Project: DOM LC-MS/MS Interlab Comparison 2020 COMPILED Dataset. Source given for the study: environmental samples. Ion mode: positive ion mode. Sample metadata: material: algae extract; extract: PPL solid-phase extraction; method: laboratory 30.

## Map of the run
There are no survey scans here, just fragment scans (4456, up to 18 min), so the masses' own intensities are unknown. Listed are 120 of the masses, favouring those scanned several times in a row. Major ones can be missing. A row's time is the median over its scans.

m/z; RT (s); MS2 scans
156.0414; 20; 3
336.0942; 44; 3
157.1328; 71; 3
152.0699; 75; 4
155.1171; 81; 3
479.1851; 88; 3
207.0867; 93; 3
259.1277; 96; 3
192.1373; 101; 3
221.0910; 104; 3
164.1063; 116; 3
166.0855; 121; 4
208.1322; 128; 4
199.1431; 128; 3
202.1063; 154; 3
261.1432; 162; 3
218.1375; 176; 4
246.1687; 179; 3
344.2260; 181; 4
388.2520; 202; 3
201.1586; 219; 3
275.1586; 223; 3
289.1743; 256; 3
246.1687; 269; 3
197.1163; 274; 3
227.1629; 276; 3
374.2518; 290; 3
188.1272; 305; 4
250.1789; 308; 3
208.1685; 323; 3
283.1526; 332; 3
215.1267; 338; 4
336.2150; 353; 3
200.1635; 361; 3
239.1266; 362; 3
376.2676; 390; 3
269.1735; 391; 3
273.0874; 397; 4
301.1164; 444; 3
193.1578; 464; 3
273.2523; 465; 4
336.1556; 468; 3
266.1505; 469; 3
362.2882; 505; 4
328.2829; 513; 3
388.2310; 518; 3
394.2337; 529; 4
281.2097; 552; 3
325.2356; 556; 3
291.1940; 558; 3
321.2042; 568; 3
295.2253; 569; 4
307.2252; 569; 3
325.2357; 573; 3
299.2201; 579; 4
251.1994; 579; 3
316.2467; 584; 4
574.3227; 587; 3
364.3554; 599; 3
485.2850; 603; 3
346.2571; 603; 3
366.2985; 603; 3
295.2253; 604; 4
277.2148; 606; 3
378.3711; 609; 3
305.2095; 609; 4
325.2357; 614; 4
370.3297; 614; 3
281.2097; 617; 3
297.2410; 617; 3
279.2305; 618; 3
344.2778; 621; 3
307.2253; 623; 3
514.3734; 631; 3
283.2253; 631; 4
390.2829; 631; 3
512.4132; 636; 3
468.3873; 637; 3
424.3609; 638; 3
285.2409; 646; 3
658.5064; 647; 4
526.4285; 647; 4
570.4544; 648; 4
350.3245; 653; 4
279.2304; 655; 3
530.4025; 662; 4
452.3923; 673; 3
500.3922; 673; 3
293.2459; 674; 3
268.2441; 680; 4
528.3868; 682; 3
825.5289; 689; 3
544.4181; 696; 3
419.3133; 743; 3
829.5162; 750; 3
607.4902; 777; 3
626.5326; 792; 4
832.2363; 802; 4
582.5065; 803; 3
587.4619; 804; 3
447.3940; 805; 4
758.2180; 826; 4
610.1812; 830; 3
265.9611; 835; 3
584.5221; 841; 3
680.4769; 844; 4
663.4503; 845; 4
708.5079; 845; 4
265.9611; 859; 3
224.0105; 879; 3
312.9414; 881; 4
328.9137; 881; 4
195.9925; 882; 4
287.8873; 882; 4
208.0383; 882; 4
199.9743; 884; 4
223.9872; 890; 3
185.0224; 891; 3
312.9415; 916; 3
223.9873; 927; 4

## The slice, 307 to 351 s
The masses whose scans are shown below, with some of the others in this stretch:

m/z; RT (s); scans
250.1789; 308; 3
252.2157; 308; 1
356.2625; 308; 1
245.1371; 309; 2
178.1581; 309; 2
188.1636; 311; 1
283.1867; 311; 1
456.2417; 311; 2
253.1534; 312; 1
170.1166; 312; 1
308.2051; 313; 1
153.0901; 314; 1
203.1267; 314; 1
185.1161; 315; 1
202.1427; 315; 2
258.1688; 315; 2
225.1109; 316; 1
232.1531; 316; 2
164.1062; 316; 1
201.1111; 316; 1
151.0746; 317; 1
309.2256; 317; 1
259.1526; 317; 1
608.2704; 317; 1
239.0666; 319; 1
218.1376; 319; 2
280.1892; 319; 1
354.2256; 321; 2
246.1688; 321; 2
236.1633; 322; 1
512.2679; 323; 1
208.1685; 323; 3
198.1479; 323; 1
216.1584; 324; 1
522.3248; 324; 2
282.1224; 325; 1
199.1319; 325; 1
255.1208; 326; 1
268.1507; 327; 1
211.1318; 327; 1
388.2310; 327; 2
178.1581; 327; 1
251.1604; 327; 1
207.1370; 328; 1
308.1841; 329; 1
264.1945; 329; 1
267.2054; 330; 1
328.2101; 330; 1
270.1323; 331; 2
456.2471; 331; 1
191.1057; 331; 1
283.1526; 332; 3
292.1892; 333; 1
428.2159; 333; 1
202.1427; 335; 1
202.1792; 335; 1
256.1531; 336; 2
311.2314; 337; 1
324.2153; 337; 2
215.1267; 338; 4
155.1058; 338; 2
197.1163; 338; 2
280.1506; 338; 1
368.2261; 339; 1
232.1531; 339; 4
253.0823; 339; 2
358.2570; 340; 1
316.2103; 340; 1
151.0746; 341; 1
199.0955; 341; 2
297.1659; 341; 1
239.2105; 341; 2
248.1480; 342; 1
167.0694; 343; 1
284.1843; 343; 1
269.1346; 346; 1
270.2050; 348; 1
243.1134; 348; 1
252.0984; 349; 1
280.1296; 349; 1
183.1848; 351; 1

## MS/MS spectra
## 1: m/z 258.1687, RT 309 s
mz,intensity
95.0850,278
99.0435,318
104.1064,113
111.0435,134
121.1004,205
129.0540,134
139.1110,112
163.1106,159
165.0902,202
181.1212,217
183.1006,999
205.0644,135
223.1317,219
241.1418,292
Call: The ion is C13H24NO4+. Estimated probability 1.00.
Annotated peaks: 95.0850: C7H11+; 99.0435: C5H7O2+; 111.0435: C6H7O2+; 121.1004: C9H13+; 129.0540: C6H9O3+; 139.1110: C9H15O+; 163.1106: C11H15O+; 165.0902: C10H13O2+; 181.1212: C11H17O2+ (C2H7NO2 lost); 183.1006: C10H15O3+ (C3H9NO lost); 223.1317: C13H19O3+ (H2O + NH3 lost); 241.1418: C13H21O4+ (NH3 lost)

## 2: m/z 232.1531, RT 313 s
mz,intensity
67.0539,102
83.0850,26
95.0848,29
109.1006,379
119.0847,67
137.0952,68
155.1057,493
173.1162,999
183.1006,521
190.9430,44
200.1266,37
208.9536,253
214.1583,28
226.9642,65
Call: Ion C11H22NO4+, likely [M+NH4]+ of C11H18O4; structure open. Estimated probability 0.95.
Annotated peaks: 67.0539: C5H7+; 109.1006: C8H13+; 119.0847: C9H11+; 137.0952: C9H13O+; 155.1057: C9H15O2+ (C2H7NO2 lost); 173.1162: C9H17O3+ (C2H5NO lost); 183.1006: C10H15O3+

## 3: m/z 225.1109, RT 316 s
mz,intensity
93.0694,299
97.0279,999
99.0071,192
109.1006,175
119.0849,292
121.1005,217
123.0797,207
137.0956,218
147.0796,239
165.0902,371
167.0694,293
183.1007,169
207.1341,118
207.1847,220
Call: The ion is C12H17O4+. Estimated probability 0.99.
Annotated peaks: 93.0694: C7H9+; 97.0279: C5H5O2+; 99.0071: C4H3O3+; 109.1006: C8H13+; 119.0849: C9H11+; 121.1005: C9H13+; 123.0797: C8H11O+; 137.0956: C9H13O+ (C3H4O3 lost); 147.0796: C10H11O+ (C2H6O3 lost); 165.0902: C10H13O2+ (C2H4O2 lost); 167.0694: C9H11O3+ (C3H6O lost); 183.1007: C10H15O3+ (C2H2O lost)

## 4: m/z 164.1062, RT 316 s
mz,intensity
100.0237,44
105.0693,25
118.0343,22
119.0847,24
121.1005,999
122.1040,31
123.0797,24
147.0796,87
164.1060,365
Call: The ion is C10H14NO+. Estimated probability 1.00.
Annotated peaks: 121.1005: C9H13+ (HNCO lost); 147.0796: C10H11O+ (NH3 lost); 164.1060: precursor

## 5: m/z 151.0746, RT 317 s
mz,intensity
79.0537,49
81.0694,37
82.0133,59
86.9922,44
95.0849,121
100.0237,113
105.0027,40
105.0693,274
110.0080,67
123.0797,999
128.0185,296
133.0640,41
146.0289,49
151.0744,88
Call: The ion is C9H11O2+. Estimated probability 0.96.
Annotated peaks: 79.0537: C6H7+ (C3H4O2 lost); 95.0849: C7H11+ (C2O2 lost); 105.0693: C8H9+ (CH2O2 lost); 123.0797: C8H11O+ (CO lost); 133.0640: C9H9O+ (H2O lost); 151.0744: precursor

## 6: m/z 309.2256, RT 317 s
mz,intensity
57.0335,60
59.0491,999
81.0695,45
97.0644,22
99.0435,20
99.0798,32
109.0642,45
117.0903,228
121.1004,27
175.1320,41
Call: Ion C15H33O6+, likely [M+H]+ of C15H32O6; structure open. Estimated probability 0.96.
Possible structures for C15H32O6 [M+H]+ (probability): PPG (5), CC(O)COC(C)COC(C)COC(C)COC(C)CO (0.28); CC(O)COCC(C)OC(C)COCC(C)OC(C)CO (0.08); CC(O)COC(C)COCC(C)OCC(C)OCC(C)O (0.04); OCCCOCCCOCCCOCCCOCCCO (0.03); not listed (0.57)
Annotated peaks: 57.0335: C3H5O+; 59.0491: C3H7O+; 81.0695: C6H9+; 109.0642: C7H9O+; 117.0903: C6H13O2+; 175.1320: C9H19O3+

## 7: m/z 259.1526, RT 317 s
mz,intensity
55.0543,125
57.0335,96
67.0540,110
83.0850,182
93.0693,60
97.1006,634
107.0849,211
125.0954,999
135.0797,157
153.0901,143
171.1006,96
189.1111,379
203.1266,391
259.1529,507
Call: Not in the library, but it fragments like Diethyl 2-methyl-3-oxosuccinate (CCOC(=O)C(=O)C(C)C(=O)OCC) offset by +56.0626 = +C4H8. Likely C13H22O5, observed as [M+H]+. The link is tentative.
Annotated peaks: 55.0543: C4H7+; 57.0335: C3H5O+; 67.0540: C5H7+; 83.0850: C6H11+; 93.0693: C7H9+; 97.1006: C7H13+; 107.0849: C8H11+; 125.0954: C8H13O+; 135.0797: C9H11O+; 153.0901: C9H13O2+; 203.1266: C10H19O4+ (C3H4O lost); 259.1529: precursor

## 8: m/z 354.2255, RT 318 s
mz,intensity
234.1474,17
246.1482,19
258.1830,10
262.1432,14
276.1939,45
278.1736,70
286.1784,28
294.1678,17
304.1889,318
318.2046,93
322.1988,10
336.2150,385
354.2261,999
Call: Ion C19H32NO5+, likely [M+H]+ of C19H31NO5; structure open. Estimated probability 0.98.
Annotated peaks: 234.1474: C14H20NO2+; 276.1939: C17H26NO2+ (C2H6O3 lost); 278.1736: C16H24NO3+ (C3H8O2 lost); 286.1784: C18H24NO2+; 294.1678: C16H24NO4+ (C3H8O lost); 304.1889: C18H26NO3+; 318.2046: C19H28NO3+ (2 H2O lost); 336.2150: C19H30NO4+ (H2O lost); 354.2261: precursor

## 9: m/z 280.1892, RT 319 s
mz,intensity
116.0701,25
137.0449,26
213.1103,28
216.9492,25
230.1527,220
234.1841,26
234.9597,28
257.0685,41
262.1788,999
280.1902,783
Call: Ion C16H26NO3+, likely [M+H]+ of C16H25NO3; structure open. Estimated probability 0.86.
Annotated peaks: 230.1527: C15H20NO+; 262.1788: C16H24NO2+ (H2O lost); 280.1902: precursor

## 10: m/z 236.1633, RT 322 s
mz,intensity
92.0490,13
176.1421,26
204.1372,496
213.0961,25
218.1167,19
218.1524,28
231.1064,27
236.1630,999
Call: Ion C14H22NO2+, likely [M+H]+ of C14H21NO2; structure open. Estimated probability 0.96.
Annotated peaks: 176.1421: C12H18N+ (C2H4O2 lost); 204.1372: C13H18NO+ (CH4O lost); 218.1524: C14H20NO+ (H2O lost); 236.1630: precursor

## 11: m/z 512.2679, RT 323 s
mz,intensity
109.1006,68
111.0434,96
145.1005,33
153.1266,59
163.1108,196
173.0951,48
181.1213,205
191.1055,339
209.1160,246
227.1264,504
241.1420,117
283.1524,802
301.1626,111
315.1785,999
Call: Ion C22H42NO12+, likely [M+NH4]+ of C22H38O12; structure open. Estimated probability 0.99.
Annotated peaks: 109.1006: C8H13+; 111.0434: C6H7O2+; 153.1266: C10H17O+; 163.1108: C11H15O+; 173.0951: C12H13O+; 181.1213: C11H17O2+; 191.1055: C12H15O2+; 209.1160: C12H17O3+; 227.1264: C12H19O4+; 241.1420: C13H21O4+; 301.1626: C15H25O6+; 315.1785: C16H27O6+

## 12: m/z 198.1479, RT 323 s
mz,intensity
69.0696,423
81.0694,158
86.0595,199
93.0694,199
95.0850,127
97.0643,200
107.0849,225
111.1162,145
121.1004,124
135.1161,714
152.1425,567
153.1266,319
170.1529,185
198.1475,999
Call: The ion is C11H20NO2+. Estimated probability 1.00.
Annotated peaks: 69.0696: C5H9+; 81.0694: C6H9+; 86.0595: C4H8NO+; 93.0694: C7H9+; 95.0850: C7H11+; 97.0643: C6H9O+; 107.0849: C8H11+ (C3H9NO2 lost); 111.1162: C8H15+ (C3H5NO2 lost); 121.1004: C9H13+ (C2H7NO2 lost); 135.1161: C10H15+ (CH5NO2 lost); 152.1425: C10H18N+ (CH2O2 lost); 153.1266: C10H17O+ (CH3NO lost); 170.1529: C10H20NO+ (CO lost); 198.1475: precursor

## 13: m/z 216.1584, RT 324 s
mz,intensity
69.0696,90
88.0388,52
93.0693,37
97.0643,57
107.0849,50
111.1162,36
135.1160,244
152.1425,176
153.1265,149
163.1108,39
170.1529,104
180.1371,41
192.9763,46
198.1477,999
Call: Level 3: related to the [M+H]+ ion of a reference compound, CCCC(C)CC(CN)CC(=O)O, with +CO (+27.9949 Da). Formula C11H21NO3, [M+H]+. The formula is firmer than the structure.
Annotated peaks: 69.0696: C5H9+; 93.0693: C7H9+; 97.0643: C6H9O+; 107.0849: C8H11+; 111.1162: C8H15+; 135.1160: C10H15+; 152.1425: C10H18N+ (CH2O2 + H2O lost); 153.1265: C10H17O+ (CH5NO2 lost); 163.1108: C11H15O+ (2 H2O + NH3 lost); 170.1529: C10H20NO+ (CH2O2 lost); 180.1371: C11H18NO+ (2 H2O lost); 198.1477: C11H20NO2+ (H2O lost)

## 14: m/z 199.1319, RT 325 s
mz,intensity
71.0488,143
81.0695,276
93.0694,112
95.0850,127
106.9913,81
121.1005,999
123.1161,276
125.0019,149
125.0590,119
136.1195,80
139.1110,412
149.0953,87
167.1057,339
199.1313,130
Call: Elutes with scan 13, and the two masses fit one molecule, C11H21NO3, as [M+H]+ there and [M+H-NH3]+ here. The ion is then C11H19O3+.
Annotated peaks: 71.0488: C4H7O+; 81.0695: C6H9+; 93.0694: C7H9+; 95.0850: C7H11+; 121.1005: C9H13+ (C2H6O3 lost); 123.1161: C9H15+ (C2H4O3 lost); 125.0590: C7H9O2+ (C4H10O lost); 139.1110: C9H15O+ (C2H4O2 lost); 149.0953: C10H13O+; 167.1057: C10H15O2+ (CH4O lost); 199.1313: precursor

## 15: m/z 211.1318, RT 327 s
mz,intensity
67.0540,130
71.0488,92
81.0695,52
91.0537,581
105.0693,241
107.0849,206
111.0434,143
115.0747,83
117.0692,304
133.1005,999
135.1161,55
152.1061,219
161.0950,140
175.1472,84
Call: Ion C12H19O3+, likely [M+H]+ of C12H18O3; structure open. Estimated probability 0.74.
Annotated peaks: 67.0540: C5H7+; 71.0488: C4H7O+; 81.0695: C6H9+; 91.0537: C7H7+; 105.0693: C8H9+; 107.0849: C8H11+; 111.0434: C6H7O2+; 115.0747: C6H11O2+ (C6H8O lost); 117.0692: C9H9+; 133.1005: C10H13+ (C2H6O3 lost); 135.1161: C10H15+ (C2H4O3 lost); 161.0950: C11H13O+

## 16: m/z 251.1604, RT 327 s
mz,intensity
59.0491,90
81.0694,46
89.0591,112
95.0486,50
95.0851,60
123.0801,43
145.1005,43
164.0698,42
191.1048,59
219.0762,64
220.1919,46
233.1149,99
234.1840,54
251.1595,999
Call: Low-mass fragments fit 95.0851 C7H11+, 89.0591 C4H9O2+, 81.0694 C6H9+, 59.0491 C3H7O+.

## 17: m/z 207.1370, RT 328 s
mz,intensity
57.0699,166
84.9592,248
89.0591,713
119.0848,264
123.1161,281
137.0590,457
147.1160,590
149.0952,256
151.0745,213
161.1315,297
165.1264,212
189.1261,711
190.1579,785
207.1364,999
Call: Ion C13H19O2+, likely [M+H]+ of C13H18O2; structure open. Estimated probability 0.82.
Annotated peaks: 57.0699: C4H9+; 119.0848: C9H11+ (C4H8O2 lost); 123.1161: C9H15+ (C4H4O2 lost); 137.0590: C8H9O2+ (C5H10 lost); 147.1160: C11H15+ (C2H4O2 lost); 149.0952: C10H13O+ (C3H6O lost); 151.0745: C9H11O2+ (C4H8 lost); 161.1315: C12H17+ (CH2O2 lost); 165.1264: C11H17O+ (C2H2O lost); 189.1261: C13H17O+ (H2O lost); 207.1364: precursor

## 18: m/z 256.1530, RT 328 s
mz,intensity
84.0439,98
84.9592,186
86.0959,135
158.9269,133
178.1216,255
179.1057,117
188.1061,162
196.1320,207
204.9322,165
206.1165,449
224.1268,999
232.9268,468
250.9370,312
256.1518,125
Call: Ion C13H22NO4+, likely [M+H]+ of C13H21NO4; structure open. Estimated probability 0.85.
Annotated peaks: 84.0439: C4H6NO+; 86.0959: C5H12N+; 178.1216: C11H16NO+ (C2H6O3 lost); 179.1057: C11H15O2+ (C2H7NO2 lost); 188.1061: C12H14NO+; 196.1320: C11H18NO2+ (C2H4O2 lost); 206.1165: C12H16NO2+; 224.1268: C12H18NO3+ (CH4O lost); 256.1518: precursor

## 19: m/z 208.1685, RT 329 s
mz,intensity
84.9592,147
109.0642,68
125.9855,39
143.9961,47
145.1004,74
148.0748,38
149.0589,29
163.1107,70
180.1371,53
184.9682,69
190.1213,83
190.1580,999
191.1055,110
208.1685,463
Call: Ion C13H22NO+, likely [M+H]+ of C13H21NO; structure open. Estimated probability 0.99.
Possible structures for C13H21NO [M+H]+ (probability): 2-(pentan-2-ylamino)-1-phenylethanol, CCCC(C)NCC(O)c1ccccc1 (0.06); 2-(pentylamino)-1-phenylethanol, CCCCCNCC(O)c1ccccc1 (0.03); 2-(3-methylbutylamino)-1-phenylethanol, CC(C)CCNCC(O)c1ccccc1 (0.03); not listed (0.88)
Annotated peaks: 109.0642: C7H9O+ (C6H13N lost); 145.1004: C11H13+; 163.1107: C11H15O+ (C2H7N lost); 180.1371: C11H18NO+ (C2H4 lost); 190.1580: C13H20N+ (H2O lost); 208.1685: precursor

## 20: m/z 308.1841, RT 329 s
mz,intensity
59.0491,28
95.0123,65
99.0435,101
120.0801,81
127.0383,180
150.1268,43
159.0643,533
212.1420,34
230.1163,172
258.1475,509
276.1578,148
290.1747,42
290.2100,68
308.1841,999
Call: Ion C17H26NO4+, likely [M+H]+ of C17H25NO4; structure open. Estimated probability 0.81.
Annotated peaks: 59.0491: C3H7O+; 95.0123: C5H3O2+; 99.0435: C5H7O2+; 120.0801: C8H10N+; 127.0383: C6H7O3+; 150.1268: C10H16N+; 159.0643: C7H11O4+; 212.1420: C15H18N+; 230.1163: C14H16NO2+; 258.1475: C16H20NO2+; 276.1578: C16H22NO3+ (CH4O lost); 308.1841: precursor

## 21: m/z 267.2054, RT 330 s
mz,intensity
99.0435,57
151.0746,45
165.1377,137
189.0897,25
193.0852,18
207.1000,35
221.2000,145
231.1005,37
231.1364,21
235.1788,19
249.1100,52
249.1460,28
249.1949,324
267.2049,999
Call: Ion formula probably C15H27N2O2+. Estimated probability 0.65.
Annotated peaks: 99.0435: C5H7O2+; 151.0746: C9H11O2+; 165.1377: C10H17N2+; 221.2000: C14H25N2+ (CH2O2 lost); 235.1788: C14H23N2O+ (CH4O lost); 249.1949: C15H25N2O+ (H2O lost); 267.2049: precursor

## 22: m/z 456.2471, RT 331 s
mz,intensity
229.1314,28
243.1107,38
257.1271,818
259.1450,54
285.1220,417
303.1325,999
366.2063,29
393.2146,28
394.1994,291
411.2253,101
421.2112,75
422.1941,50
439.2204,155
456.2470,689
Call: The ion is C25H34N3O5+. Estimated probability 0.99.
Annotated peaks: 257.1271: C15H17N2O2+; 285.1220: C16H17N2O3+; 303.1325: C16H19N2O4+; 394.1994: C24H28NO4+ (CH6N2O lost); 411.2253: C24H31N2O4+ (CH3NO lost); 439.2204: C25H31N2O5+ (NH3 lost); 456.2470: precursor

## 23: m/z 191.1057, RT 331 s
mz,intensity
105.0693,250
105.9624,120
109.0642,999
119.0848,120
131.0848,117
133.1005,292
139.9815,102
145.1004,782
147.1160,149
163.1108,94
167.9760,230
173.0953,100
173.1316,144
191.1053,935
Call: The ion is C12H15O2+. Estimated probability 1.00.
Annotated peaks: 105.0693: C8H9+ (C4H6O2 lost); 109.0642: C7H9O+ (C5H6O lost); 119.0848: C9H11+ (C3H4O2 lost); 131.0848: C10H11+ (C2H4O2 lost); 133.1005: C10H13+ (C2H2O2 lost); 145.1004: C11H13+ (CH2O2 lost); 147.1160: C11H15+ (CO2 lost); 163.1108: C11H15O+ (CO lost); 173.0953: C12H13O+ (H2O lost); 191.1053: precursor

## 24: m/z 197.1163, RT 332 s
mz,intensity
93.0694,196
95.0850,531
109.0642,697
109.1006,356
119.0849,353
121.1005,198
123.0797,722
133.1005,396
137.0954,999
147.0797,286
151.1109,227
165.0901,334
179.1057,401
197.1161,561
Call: The ion is C11H17O3+. Estimated probability 1.00.
Annotated peaks: 93.0694: C7H9+; 95.0850: C7H11+; 109.0642: C7H9O+ (C4H8O2 lost); 109.1006: C8H13+ (C3H4O3 lost); 119.0849: C9H11+ (C2H6O3 lost); 121.1005: C9H13+ (C2H4O3 lost); 123.0797: C8H11O+ (C3H6O2 lost); 133.1005: C10H13+ (CH2O2 + H2O lost); 137.0954: C9H13O+ (C2H4O2 lost); 147.0797: C10H11O+; 151.1109: C10H15O+ (CH2O2 lost); 165.0901: C10H13O2+ (CH4O lost); 179.1057: C11H15O2+ (H2O lost); 197.1161: precursor

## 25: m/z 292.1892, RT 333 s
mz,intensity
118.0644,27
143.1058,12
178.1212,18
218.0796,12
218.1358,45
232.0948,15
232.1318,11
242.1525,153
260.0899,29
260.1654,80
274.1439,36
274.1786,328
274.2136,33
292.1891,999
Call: Ion C17H26NO3+, likely [M+H]+ of C17H25NO3; structure open. Estimated probability 0.86.
Annotated peaks: 118.0644: C8H8N+; 178.1212: C11H16NO+; 242.1525: C16H20NO+; 274.1786: C17H24NO2+ (H2O lost); 292.1891: precursor

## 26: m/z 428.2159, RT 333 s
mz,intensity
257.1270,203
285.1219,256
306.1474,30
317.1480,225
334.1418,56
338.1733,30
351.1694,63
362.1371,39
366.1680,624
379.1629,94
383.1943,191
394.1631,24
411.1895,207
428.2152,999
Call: The ion is C23H30N3O5+. Estimated probability 1.00.
Annotated peaks: 257.1270: C15H17N2O2+; 285.1219: C16H17N2O3+; 306.1474: C20H20NO2+; 317.1480: C17H21N2O4+; 334.1418: C21H20NO3+; 338.1733: C21H24NO3+ (C2H6N2O2 lost); 351.1694: C21H23N2O3+ (C2H7NO2 lost); 366.1680: C22H24NO4+ (CH6N2O lost); 379.1629: C22H23N2O4+; 383.1943: C22H27N2O4+ (CH3NO lost); 411.1895: C23H27N2O5+ (NH3 lost); 428.2152: precursor

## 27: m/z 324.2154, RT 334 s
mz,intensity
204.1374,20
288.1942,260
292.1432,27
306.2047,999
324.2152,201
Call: Ion C18H30NO4+, likely [M+H]+ of C18H29NO4; structure open. Estimated probability 0.98.
Annotated peaks: 288.1942: C18H26NO2+ (2 H2O lost); 306.2047: C18H28NO3+ (H2O lost); 324.2152: precursor

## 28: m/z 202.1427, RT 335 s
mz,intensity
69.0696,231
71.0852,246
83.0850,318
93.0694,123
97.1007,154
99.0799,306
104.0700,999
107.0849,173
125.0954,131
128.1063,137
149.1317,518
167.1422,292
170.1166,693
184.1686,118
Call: Ion C10H20NO3+, likely [M+H]+ of C10H19NO3; structure open. Estimated probability 0.89.
Annotated peaks: 69.0696: C5H9+; 71.0852: C5H11+; 83.0850: C6H11+; 93.0694: C7H9+; 97.1007: C7H13+; 99.0799: C6H11O+; 104.0700: C4H10NO2+ (C6H10O lost); 107.0849: C8H11+; 125.0954: C8H13O+ (C2H7NO2 lost); 128.1063: C7H14NO+ (C3H6O2 lost); 170.1166: C9H16NO2+ (CH4O lost)

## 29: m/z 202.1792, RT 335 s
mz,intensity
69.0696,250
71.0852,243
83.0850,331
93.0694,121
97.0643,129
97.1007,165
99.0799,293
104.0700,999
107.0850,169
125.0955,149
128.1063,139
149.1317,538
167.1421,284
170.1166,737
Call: The ion is C11H24NO2+. Estimated probability 1.00.
Annotated peaks: 69.0696: C5H9+; 71.0852: C5H11+; 83.0850: C6H11+; 93.0694: C7H9+; 97.0643: C6H9O+; 97.1007: C7H13+; 99.0799: C6H11O+; 107.0850: C8H11+; 125.0955: C8H13O+; 149.1317: C11H17+ (2 H2O + NH3 lost); 167.1421: C11H19O+ (H2O + NH3 lost)

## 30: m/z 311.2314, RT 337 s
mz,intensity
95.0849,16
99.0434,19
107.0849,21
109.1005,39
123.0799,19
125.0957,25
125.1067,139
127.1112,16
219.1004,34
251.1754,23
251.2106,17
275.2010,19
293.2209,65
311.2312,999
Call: Formula only (level 4): C17H30N2O3, [M+H]+.
Annotated peaks: 95.0849: C7H11+; 99.0434: C5H7O2+; 107.0849: C8H11+; 109.1005: C8H13+; 123.0799: C8H11O+; 125.0957: C8H13O+; 125.1067: C7H13N2+; 251.2106: C15H27N2O+ (C2H4O2 lost); 293.2209: C17H29N2O2+ (H2O lost); 311.2312: precursor

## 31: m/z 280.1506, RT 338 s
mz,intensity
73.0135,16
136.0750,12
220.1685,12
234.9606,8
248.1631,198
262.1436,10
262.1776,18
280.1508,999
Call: The ion is C13H23NNaO4+. This ion alone may not settle the call.

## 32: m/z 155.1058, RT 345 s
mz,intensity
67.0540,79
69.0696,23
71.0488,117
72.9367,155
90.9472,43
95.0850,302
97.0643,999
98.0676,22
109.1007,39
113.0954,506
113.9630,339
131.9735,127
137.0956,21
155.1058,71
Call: Ion C9H15O2+, likely [M+H]+ of C9H14O2; structure open. Estimated probability 0.83.
Possible structures for C9H14O2 [M+H]+ (probability): non-7-ene-2,4-dione, CC=CCCC(=O)CC(C)=O (0.19); 4-methyloct-3-ene-2,7-dione, CC(=O)C=C(C)CCC(C)=O (0.11); 3-ethylideneheptane-2,6-dione, CC=C(CCC(C)=O)C(C)=O (0.08); not listed (0.62)
Annotated peaks: 67.0540: C5H7+ (C4H8O2 lost); 71.0488: C4H7O+ (C5H8O lost); 95.0850: C7H11+ (C2H4O2 lost); 97.0643: C6H9O+ (C3H6O lost); 113.0954: C7H13O+ (C2H2O lost); 155.1058: precursor

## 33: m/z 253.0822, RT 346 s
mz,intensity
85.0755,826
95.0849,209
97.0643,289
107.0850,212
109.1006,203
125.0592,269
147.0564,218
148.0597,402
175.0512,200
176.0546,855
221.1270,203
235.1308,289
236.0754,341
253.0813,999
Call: Ion formula probably C11H18KO4+. This ion alone may not settle the call.

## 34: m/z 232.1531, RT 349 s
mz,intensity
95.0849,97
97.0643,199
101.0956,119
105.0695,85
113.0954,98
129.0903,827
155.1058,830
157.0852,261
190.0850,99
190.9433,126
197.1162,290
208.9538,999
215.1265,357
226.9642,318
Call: Ion C11H22NO4+, likely [M+NH4]+ of C11H18O4; structure open. Estimated probability 0.92.
Annotated peaks: 95.0849: C7H11+; 97.0643: C6H9O+; 101.0956: C6H13O+; 105.0695: C8H9+; 113.0954: C7H13O+; 129.0903: C7H13O2+; 155.1058: C9H15O2+ (C2H7NO2 lost); 157.0852: C8H13O3+ (C3H9NO lost); 197.1162: C11H17O3+ (H2O + NH3 lost); 215.1265: C11H19O4+ (NH3 lost)

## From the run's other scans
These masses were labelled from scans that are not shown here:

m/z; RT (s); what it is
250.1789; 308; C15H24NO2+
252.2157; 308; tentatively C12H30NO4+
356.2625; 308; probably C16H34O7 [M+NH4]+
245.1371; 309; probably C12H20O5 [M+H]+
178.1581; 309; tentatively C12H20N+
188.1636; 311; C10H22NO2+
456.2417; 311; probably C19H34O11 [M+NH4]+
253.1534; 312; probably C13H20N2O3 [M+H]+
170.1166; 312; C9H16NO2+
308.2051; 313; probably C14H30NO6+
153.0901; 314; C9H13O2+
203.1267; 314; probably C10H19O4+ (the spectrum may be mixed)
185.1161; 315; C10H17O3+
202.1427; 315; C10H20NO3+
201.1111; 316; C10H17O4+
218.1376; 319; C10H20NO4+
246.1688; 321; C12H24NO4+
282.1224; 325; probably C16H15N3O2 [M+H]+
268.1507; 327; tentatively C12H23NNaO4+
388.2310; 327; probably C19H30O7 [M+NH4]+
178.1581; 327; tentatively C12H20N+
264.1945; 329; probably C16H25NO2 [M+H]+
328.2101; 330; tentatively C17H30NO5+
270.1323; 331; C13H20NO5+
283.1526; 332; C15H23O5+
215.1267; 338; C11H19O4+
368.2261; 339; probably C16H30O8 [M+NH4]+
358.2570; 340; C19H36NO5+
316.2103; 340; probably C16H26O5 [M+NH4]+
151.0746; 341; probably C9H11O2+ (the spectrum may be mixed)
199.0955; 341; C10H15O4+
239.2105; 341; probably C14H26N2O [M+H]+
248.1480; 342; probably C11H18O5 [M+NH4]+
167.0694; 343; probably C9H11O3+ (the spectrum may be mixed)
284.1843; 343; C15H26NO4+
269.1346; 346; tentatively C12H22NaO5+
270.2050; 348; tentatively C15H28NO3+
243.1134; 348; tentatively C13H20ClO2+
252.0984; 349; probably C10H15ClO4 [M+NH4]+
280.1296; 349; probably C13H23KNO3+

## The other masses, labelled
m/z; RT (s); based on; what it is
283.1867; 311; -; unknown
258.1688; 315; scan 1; C13H24NO4+
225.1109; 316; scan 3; C12H17O4+
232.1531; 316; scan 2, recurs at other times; probably C11H18O4 [M+NH4]+ (perhaps background, or a peak's tail)
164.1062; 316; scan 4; C10H14NO+
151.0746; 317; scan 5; C9H11O2+
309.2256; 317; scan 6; probably C15H32O6 [M+H]+
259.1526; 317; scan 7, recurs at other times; probably C13H22O5 [M+H]+ (perhaps background, or a peak's tail)
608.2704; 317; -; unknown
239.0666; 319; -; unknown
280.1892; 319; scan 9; probably C16H25NO3 [M+H]+
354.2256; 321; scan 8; probably C19H31NO5 [M+H]+
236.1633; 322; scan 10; probably C14H21NO2 [M+H]+
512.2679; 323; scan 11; probably C22H38O12 [M+NH4]+
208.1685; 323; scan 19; probably C13H21NO [M+H]+
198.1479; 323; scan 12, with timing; probably [M+H-H2O]+ of the molecule that gives 216.1584 (C11H21NO3)
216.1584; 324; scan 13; probably C11H21NO3 [M+H]+
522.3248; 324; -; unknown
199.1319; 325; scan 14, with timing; probably [M+H-NH3]+ of the molecule that gives 216.1584 (C11H21NO3)
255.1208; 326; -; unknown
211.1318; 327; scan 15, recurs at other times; probably C12H18O3 [M+H]+ (perhaps background, or a peak's tail)
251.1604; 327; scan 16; unknown
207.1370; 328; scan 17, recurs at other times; probably C13H18O2 [M+H]+ (perhaps background, or a peak's tail)
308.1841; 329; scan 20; probably C17H25NO4 [M+H]+
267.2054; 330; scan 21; tentatively C15H27N2O2+
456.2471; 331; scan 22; C25H34N3O5+
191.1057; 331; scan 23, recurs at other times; C12H15O2+ (perhaps background, or a peak's tail)
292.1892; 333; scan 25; probably C17H25NO3 [M+H]+
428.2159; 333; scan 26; C23H30N3O5+
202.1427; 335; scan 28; probably C10H19NO3 [M+H]+
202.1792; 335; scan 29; C11H24NO2+
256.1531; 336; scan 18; probably C13H21NO4 [M+H]+
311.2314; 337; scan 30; probably C17H30N2O3 [M+H]+
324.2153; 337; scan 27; probably C18H29NO4 [M+H]+
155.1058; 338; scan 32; probably C9H14O2 [M+H]+
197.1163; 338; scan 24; C11H17O3+
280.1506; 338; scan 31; probably C13H23NNaO4+
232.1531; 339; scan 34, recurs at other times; probably C11H18O4 [M+NH4]+ (perhaps background, or a peak's tail)
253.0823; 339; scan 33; tentatively C11H18KO4+
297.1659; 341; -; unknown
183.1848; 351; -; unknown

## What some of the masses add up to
- At 324 s, 3 masses probably come from one molecule, C11H21NO3: 216.1584 [M+H]+, 198.1479 [M+H-H2O]+ and 199.1319 [M+H-NH3]+.